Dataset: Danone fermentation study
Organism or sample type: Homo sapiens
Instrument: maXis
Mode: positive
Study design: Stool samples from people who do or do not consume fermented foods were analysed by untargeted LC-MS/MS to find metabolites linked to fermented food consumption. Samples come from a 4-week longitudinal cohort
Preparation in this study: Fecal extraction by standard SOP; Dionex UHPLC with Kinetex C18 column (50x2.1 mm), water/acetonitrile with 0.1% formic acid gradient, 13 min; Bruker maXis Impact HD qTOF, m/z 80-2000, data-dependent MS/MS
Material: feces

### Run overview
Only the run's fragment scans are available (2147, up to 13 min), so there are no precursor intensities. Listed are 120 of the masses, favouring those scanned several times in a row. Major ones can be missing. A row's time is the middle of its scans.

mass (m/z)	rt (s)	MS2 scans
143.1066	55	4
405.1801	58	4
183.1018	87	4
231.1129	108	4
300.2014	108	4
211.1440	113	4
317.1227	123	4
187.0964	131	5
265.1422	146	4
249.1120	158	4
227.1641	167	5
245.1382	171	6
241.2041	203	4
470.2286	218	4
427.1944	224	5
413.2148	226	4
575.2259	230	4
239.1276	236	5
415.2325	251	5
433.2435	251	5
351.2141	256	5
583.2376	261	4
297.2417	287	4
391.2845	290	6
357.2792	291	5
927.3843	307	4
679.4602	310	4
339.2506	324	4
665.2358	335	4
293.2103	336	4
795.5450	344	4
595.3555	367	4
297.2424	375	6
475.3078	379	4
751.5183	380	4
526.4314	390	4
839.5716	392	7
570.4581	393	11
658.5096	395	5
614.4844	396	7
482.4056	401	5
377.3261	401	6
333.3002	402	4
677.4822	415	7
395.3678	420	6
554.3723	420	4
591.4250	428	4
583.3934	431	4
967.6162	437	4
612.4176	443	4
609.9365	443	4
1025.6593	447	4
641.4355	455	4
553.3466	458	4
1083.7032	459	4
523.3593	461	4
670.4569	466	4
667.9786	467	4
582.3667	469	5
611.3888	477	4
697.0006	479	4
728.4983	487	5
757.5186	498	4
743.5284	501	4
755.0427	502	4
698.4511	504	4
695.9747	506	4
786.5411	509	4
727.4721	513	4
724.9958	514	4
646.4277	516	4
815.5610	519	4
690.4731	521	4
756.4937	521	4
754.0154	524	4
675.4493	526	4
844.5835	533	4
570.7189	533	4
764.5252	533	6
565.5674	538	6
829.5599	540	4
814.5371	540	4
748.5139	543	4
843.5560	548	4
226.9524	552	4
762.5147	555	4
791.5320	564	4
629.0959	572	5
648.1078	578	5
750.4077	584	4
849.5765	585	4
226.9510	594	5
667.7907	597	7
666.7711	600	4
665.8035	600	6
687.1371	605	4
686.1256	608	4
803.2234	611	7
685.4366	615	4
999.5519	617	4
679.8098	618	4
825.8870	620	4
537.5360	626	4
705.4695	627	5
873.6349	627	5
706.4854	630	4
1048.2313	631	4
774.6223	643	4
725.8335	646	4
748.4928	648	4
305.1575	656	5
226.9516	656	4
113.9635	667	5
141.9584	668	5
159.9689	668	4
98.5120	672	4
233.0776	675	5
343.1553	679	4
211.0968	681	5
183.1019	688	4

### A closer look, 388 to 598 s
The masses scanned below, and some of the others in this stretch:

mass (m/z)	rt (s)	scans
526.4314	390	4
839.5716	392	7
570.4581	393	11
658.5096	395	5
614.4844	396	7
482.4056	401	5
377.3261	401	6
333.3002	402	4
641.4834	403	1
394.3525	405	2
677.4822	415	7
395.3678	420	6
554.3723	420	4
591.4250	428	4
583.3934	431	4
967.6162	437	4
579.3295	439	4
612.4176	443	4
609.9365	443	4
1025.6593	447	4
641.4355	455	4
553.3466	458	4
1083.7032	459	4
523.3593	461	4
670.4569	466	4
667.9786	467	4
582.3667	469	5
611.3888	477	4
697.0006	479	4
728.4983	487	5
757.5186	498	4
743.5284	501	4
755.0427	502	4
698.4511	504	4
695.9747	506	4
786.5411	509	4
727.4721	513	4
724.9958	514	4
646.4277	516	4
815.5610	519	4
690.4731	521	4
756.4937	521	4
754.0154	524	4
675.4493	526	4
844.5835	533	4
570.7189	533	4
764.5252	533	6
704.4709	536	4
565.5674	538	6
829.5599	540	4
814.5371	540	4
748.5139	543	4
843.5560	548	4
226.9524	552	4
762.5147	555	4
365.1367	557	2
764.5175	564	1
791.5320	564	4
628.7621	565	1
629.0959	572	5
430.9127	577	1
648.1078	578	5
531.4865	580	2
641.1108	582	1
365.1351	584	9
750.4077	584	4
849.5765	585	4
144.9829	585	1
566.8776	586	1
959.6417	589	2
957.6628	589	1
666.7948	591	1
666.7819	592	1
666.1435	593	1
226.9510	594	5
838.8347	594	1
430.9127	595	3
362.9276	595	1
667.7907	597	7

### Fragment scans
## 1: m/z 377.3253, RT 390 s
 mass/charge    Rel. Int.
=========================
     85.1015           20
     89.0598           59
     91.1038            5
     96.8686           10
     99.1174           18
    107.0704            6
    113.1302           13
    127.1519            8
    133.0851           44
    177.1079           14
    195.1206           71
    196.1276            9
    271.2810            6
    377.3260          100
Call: Likely formula C21H44O5 ([M+H]+, ion C21H45O5+). Likely class: Organooxygen compounds. This scan alone may not settle the call.
Peaks: 85.1015: C6H13+; 99.1174: C7H15+; 107.0704: C4H11O3+; 377.3260: C21H45O5+ (precursor)
Possible structures for C21H44O5 [M+H]+ (probability): 2-[2-[2-(2-tridecoxyethoxy)ethoxy]ethoxy]ethanol, CCCCCCCCCCCCCOCCOCCOCCOCCO (0.46); 2-[2-[2-[2-(11-methyldodecoxy)ethoxy]ethoxy]ethoxy]ethanol, CC(C)CCCCCCCCCCOCCOCCOCCOCCO (0.03); other (0.51)

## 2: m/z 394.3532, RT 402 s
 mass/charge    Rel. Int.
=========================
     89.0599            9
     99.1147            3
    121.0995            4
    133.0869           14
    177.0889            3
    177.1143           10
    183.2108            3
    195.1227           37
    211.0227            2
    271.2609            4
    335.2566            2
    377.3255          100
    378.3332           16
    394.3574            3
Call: Elutes with scan 1, and the two masses fit one molecule, C21H44O5, as [M+H]+ there and [M+NH4]+ here. The ion is then C21H48NO5+.
Peaks: 195.1227: C8H19O5+; 377.3255: C21H45O5+
Possible structures for C21H44O5 [M+NH4]+ (probability): 2-[2-[2-(2-tridecoxyethoxy)ethoxy]ethoxy]ethanol, CCCCCCCCCCCCCOCCOCCOCCOCCO (0.21); 2-[2-[2-[2-(11-methyldodecoxy)ethoxy]ethoxy]ethoxy]ethanol, CC(C)CCCCCCCCCCOCCOCCOCCOCCO (0.09); CCCCCCCCCC(C)CCOCCOCCOCCOCCO (in silico) (0.03); other (0.67)

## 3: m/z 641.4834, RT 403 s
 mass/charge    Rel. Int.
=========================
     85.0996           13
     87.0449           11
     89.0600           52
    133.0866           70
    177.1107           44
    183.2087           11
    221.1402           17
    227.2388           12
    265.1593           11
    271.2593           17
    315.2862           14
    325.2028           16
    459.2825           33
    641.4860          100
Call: Tentative composition C33H69O11+. Another ion of the same compound would help confirm this.

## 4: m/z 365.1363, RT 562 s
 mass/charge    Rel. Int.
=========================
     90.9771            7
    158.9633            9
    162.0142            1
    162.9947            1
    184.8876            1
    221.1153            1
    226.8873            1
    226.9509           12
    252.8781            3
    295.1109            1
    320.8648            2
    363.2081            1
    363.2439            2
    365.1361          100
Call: Tentative composition C20H22NaO5+. This scan alone may not settle the call.

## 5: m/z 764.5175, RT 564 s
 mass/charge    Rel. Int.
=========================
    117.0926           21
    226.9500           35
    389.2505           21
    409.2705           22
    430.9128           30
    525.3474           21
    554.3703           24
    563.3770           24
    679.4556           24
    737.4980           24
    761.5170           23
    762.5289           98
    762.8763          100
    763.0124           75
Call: Tentative composition C43H75NO8P+. This scan alone may not settle the call.

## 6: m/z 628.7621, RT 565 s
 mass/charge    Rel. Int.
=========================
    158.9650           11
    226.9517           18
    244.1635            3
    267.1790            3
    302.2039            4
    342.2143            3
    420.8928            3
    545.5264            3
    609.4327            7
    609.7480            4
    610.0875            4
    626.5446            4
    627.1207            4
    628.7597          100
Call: Reads as inorganic or metal-containing ion.

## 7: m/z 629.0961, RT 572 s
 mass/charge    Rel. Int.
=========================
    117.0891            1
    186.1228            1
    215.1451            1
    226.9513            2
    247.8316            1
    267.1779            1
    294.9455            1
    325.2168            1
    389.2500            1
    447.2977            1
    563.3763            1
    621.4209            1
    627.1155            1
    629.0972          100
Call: Reads as inorganic or metal-containing ion. This scan alone may not settle the call.

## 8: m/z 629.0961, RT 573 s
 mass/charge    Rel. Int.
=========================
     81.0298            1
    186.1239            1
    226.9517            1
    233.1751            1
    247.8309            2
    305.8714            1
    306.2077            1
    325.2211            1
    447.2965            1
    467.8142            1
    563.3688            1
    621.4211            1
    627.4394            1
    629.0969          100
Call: Reads as inorganic or metal-containing ion. This scan alone may not settle the call.

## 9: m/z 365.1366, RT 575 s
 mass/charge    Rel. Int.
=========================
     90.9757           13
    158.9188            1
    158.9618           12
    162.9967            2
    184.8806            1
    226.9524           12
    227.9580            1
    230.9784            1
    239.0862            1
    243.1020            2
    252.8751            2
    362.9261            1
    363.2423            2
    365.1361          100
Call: Tentative composition C20H22NaO5+. This scan alone may not settle the call.

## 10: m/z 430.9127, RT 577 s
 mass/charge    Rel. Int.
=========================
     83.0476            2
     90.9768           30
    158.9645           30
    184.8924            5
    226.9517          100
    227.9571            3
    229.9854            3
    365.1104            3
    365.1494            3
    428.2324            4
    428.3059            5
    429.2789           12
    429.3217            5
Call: Reads as salt cluster ion.

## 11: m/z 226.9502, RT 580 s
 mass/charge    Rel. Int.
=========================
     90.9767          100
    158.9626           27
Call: Reads as salt cluster ion. This scan alone may not settle the call.

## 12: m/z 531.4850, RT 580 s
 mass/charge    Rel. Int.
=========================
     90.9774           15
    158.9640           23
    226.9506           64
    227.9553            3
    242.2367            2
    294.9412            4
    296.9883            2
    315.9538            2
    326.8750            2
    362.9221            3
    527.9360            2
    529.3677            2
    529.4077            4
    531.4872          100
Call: Ion formula C32H64N2NaO2+; adduct and structure open. Another ion of the same compound would help confirm this.

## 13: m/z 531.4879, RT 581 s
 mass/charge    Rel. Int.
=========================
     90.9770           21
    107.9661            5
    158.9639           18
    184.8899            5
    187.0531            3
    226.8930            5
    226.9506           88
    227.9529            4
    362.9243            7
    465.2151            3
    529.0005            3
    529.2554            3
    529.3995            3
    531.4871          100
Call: Tentative composition C32H64N2NaO2+. Another ion of the same compound would help confirm this. Much of the strong signal is not assigned to this ion.

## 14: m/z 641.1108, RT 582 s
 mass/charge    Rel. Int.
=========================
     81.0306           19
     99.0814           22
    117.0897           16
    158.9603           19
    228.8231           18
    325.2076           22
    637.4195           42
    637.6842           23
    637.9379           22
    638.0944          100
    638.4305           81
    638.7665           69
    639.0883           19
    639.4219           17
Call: Tentative composition C30H25O16+. This scan alone may not settle the call. Much of the strong signal is not assigned to this ion.

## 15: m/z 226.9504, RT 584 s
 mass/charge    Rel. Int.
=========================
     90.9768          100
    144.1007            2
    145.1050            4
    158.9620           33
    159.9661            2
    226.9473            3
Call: Reads as salt cluster ion. This scan alone may not settle the call.

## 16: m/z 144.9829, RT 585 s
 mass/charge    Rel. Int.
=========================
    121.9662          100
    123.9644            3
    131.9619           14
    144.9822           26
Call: Reads as inorganic or metal-containing ion.

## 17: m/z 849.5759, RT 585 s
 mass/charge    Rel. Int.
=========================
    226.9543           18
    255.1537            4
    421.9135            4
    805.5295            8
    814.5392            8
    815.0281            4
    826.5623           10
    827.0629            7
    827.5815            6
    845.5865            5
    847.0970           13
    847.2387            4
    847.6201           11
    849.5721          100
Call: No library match. No formula scored well. Losses from the precursor: H2O + NH3 to 814.5392.

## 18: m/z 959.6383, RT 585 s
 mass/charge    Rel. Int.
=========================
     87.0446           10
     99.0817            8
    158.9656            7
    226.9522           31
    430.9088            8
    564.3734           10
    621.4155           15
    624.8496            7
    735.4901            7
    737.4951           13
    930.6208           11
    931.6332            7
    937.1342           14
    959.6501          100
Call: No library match. No formula scored well. Low-mass fragments fit 87.0446 C4H7O2+.

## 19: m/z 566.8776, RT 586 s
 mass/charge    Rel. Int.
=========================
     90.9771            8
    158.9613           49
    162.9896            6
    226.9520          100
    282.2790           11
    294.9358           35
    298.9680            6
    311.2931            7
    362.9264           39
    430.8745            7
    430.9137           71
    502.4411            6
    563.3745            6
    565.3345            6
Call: Reads as inorganic or metal-containing ion.

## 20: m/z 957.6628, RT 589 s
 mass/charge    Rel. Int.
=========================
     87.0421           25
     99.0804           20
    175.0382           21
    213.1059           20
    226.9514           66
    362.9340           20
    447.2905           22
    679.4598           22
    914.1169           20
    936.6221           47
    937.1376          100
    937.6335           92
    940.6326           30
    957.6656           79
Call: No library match. No formula scored well. Losses from the precursor: NH3 to 940.6326. Low-mass fragments fit 99.0804 C6H11O+.

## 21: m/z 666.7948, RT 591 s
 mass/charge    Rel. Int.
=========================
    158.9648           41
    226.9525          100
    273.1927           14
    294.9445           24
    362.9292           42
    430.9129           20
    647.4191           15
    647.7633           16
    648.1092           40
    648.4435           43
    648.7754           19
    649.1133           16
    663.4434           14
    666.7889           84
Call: Reads as inorganic or metal-containing ion. This scan alone may not settle the call.

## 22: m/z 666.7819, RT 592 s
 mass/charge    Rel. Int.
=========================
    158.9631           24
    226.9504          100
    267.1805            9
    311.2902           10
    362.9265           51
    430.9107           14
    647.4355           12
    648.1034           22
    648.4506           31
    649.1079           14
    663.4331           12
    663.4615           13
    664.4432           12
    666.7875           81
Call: Reads as inorganic or metal-containing ion. This scan alone may not settle the call.

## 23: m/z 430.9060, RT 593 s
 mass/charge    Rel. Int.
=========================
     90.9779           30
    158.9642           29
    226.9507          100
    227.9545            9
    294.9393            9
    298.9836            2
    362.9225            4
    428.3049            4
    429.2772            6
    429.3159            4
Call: Reads as inorganic or metal-containing ion.

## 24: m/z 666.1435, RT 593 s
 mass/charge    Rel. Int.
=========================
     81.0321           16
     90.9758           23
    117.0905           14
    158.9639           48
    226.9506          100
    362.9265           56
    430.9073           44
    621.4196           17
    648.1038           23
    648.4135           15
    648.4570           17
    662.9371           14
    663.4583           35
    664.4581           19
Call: Reads as inorganic or metal-containing ion. This scan alone may not settle the call.

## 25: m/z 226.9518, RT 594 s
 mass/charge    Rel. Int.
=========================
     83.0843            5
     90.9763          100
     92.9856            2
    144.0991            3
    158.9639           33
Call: Reads as salt cluster ion.

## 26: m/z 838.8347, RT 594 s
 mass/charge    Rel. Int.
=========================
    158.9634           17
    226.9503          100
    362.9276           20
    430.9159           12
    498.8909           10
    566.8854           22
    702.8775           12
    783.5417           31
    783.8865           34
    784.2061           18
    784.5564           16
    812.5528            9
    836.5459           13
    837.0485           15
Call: Reads as salt cluster ion. This scan alone may not settle the call.

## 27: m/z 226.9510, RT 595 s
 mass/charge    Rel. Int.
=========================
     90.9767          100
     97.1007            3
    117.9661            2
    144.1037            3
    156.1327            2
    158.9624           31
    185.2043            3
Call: Reads as salt cluster ion.

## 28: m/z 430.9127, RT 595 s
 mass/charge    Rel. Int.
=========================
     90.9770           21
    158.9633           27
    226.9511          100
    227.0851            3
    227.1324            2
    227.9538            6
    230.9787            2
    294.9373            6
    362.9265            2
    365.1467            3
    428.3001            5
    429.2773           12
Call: Reads as salt cluster ion.

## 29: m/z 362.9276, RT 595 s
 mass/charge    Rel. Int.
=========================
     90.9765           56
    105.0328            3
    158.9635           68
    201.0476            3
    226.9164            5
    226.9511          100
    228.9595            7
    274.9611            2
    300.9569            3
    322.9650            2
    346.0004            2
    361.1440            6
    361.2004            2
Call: Reads as salt cluster ion.

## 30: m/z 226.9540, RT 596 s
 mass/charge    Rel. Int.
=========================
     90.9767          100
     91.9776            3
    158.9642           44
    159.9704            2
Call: Reads as salt cluster ion.

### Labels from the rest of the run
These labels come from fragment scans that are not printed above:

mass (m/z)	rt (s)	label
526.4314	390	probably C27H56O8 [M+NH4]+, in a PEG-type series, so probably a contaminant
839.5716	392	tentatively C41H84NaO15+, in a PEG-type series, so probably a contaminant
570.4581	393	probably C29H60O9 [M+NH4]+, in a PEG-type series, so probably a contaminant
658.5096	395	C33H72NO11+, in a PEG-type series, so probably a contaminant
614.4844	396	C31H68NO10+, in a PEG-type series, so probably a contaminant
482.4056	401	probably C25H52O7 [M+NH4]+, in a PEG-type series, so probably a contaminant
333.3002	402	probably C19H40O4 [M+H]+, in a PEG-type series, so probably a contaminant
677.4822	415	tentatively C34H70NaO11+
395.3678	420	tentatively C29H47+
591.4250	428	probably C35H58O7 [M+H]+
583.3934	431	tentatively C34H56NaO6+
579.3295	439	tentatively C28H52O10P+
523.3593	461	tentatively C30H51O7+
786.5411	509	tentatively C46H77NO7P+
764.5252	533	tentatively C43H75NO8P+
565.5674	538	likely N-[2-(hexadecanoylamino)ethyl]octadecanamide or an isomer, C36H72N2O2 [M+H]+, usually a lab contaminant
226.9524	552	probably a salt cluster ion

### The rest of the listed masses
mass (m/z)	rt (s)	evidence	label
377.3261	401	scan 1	probably C21H44O5 [M+H]+, in a PEG-type series, so probably a contaminant
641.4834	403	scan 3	tentatively C33H69O11+
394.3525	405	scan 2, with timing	probably [M+NH4]+ of the molecule that gives 377.3261 (C21H44O5), in a PEG-type series, so probably a contaminant
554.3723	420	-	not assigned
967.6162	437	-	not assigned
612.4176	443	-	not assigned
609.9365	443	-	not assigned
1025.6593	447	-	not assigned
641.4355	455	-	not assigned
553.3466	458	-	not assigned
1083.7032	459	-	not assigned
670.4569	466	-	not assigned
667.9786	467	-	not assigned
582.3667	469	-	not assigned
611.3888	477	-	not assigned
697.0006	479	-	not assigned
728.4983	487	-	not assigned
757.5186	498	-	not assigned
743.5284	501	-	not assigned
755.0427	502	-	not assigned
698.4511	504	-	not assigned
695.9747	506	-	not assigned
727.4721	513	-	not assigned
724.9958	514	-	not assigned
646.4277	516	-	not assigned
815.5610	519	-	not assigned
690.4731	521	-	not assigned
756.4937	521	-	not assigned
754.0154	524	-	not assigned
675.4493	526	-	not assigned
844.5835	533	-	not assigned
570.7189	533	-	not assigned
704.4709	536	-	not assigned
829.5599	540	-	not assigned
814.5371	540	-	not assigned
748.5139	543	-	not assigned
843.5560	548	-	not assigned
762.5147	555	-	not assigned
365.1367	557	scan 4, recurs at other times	tentatively C20H22NaO5+ (perhaps background, or a peak's tail)
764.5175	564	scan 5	tentatively C43H75NO8P+
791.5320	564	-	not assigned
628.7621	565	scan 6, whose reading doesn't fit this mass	not assigned
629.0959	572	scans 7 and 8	probably an inorganic or metal-containing ion
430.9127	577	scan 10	probably a salt cluster ion
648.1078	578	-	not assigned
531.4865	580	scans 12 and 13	probably C32H64N2NaO2+
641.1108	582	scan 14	tentatively C30H25O16+ (the spectrum may be mixed)
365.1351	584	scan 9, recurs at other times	tentatively C20H22NaO5+ (perhaps background, or a peak's tail)
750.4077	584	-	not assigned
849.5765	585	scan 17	not assigned
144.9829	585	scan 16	probably an inorganic or metal-containing ion
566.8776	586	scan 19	probably an inorganic or metal-containing ion
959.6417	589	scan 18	not assigned
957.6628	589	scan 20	not assigned
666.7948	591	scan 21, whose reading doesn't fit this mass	not assigned
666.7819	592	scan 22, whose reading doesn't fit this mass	not assigned
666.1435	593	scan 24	probably an inorganic or metal-containing ion
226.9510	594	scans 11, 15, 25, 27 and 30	probably a salt cluster ion
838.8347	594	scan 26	probably a salt cluster ion
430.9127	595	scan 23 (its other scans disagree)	probably an inorganic or metal-containing ion
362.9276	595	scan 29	probably a salt cluster ion
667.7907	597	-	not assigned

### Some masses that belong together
- At 401 s, 2 masses probably come from one molecule, C21H44O5, in a PEG-type series, so probably a contaminant: 377.3261 [M+H]+ and 394.3525 [M+NH4]+.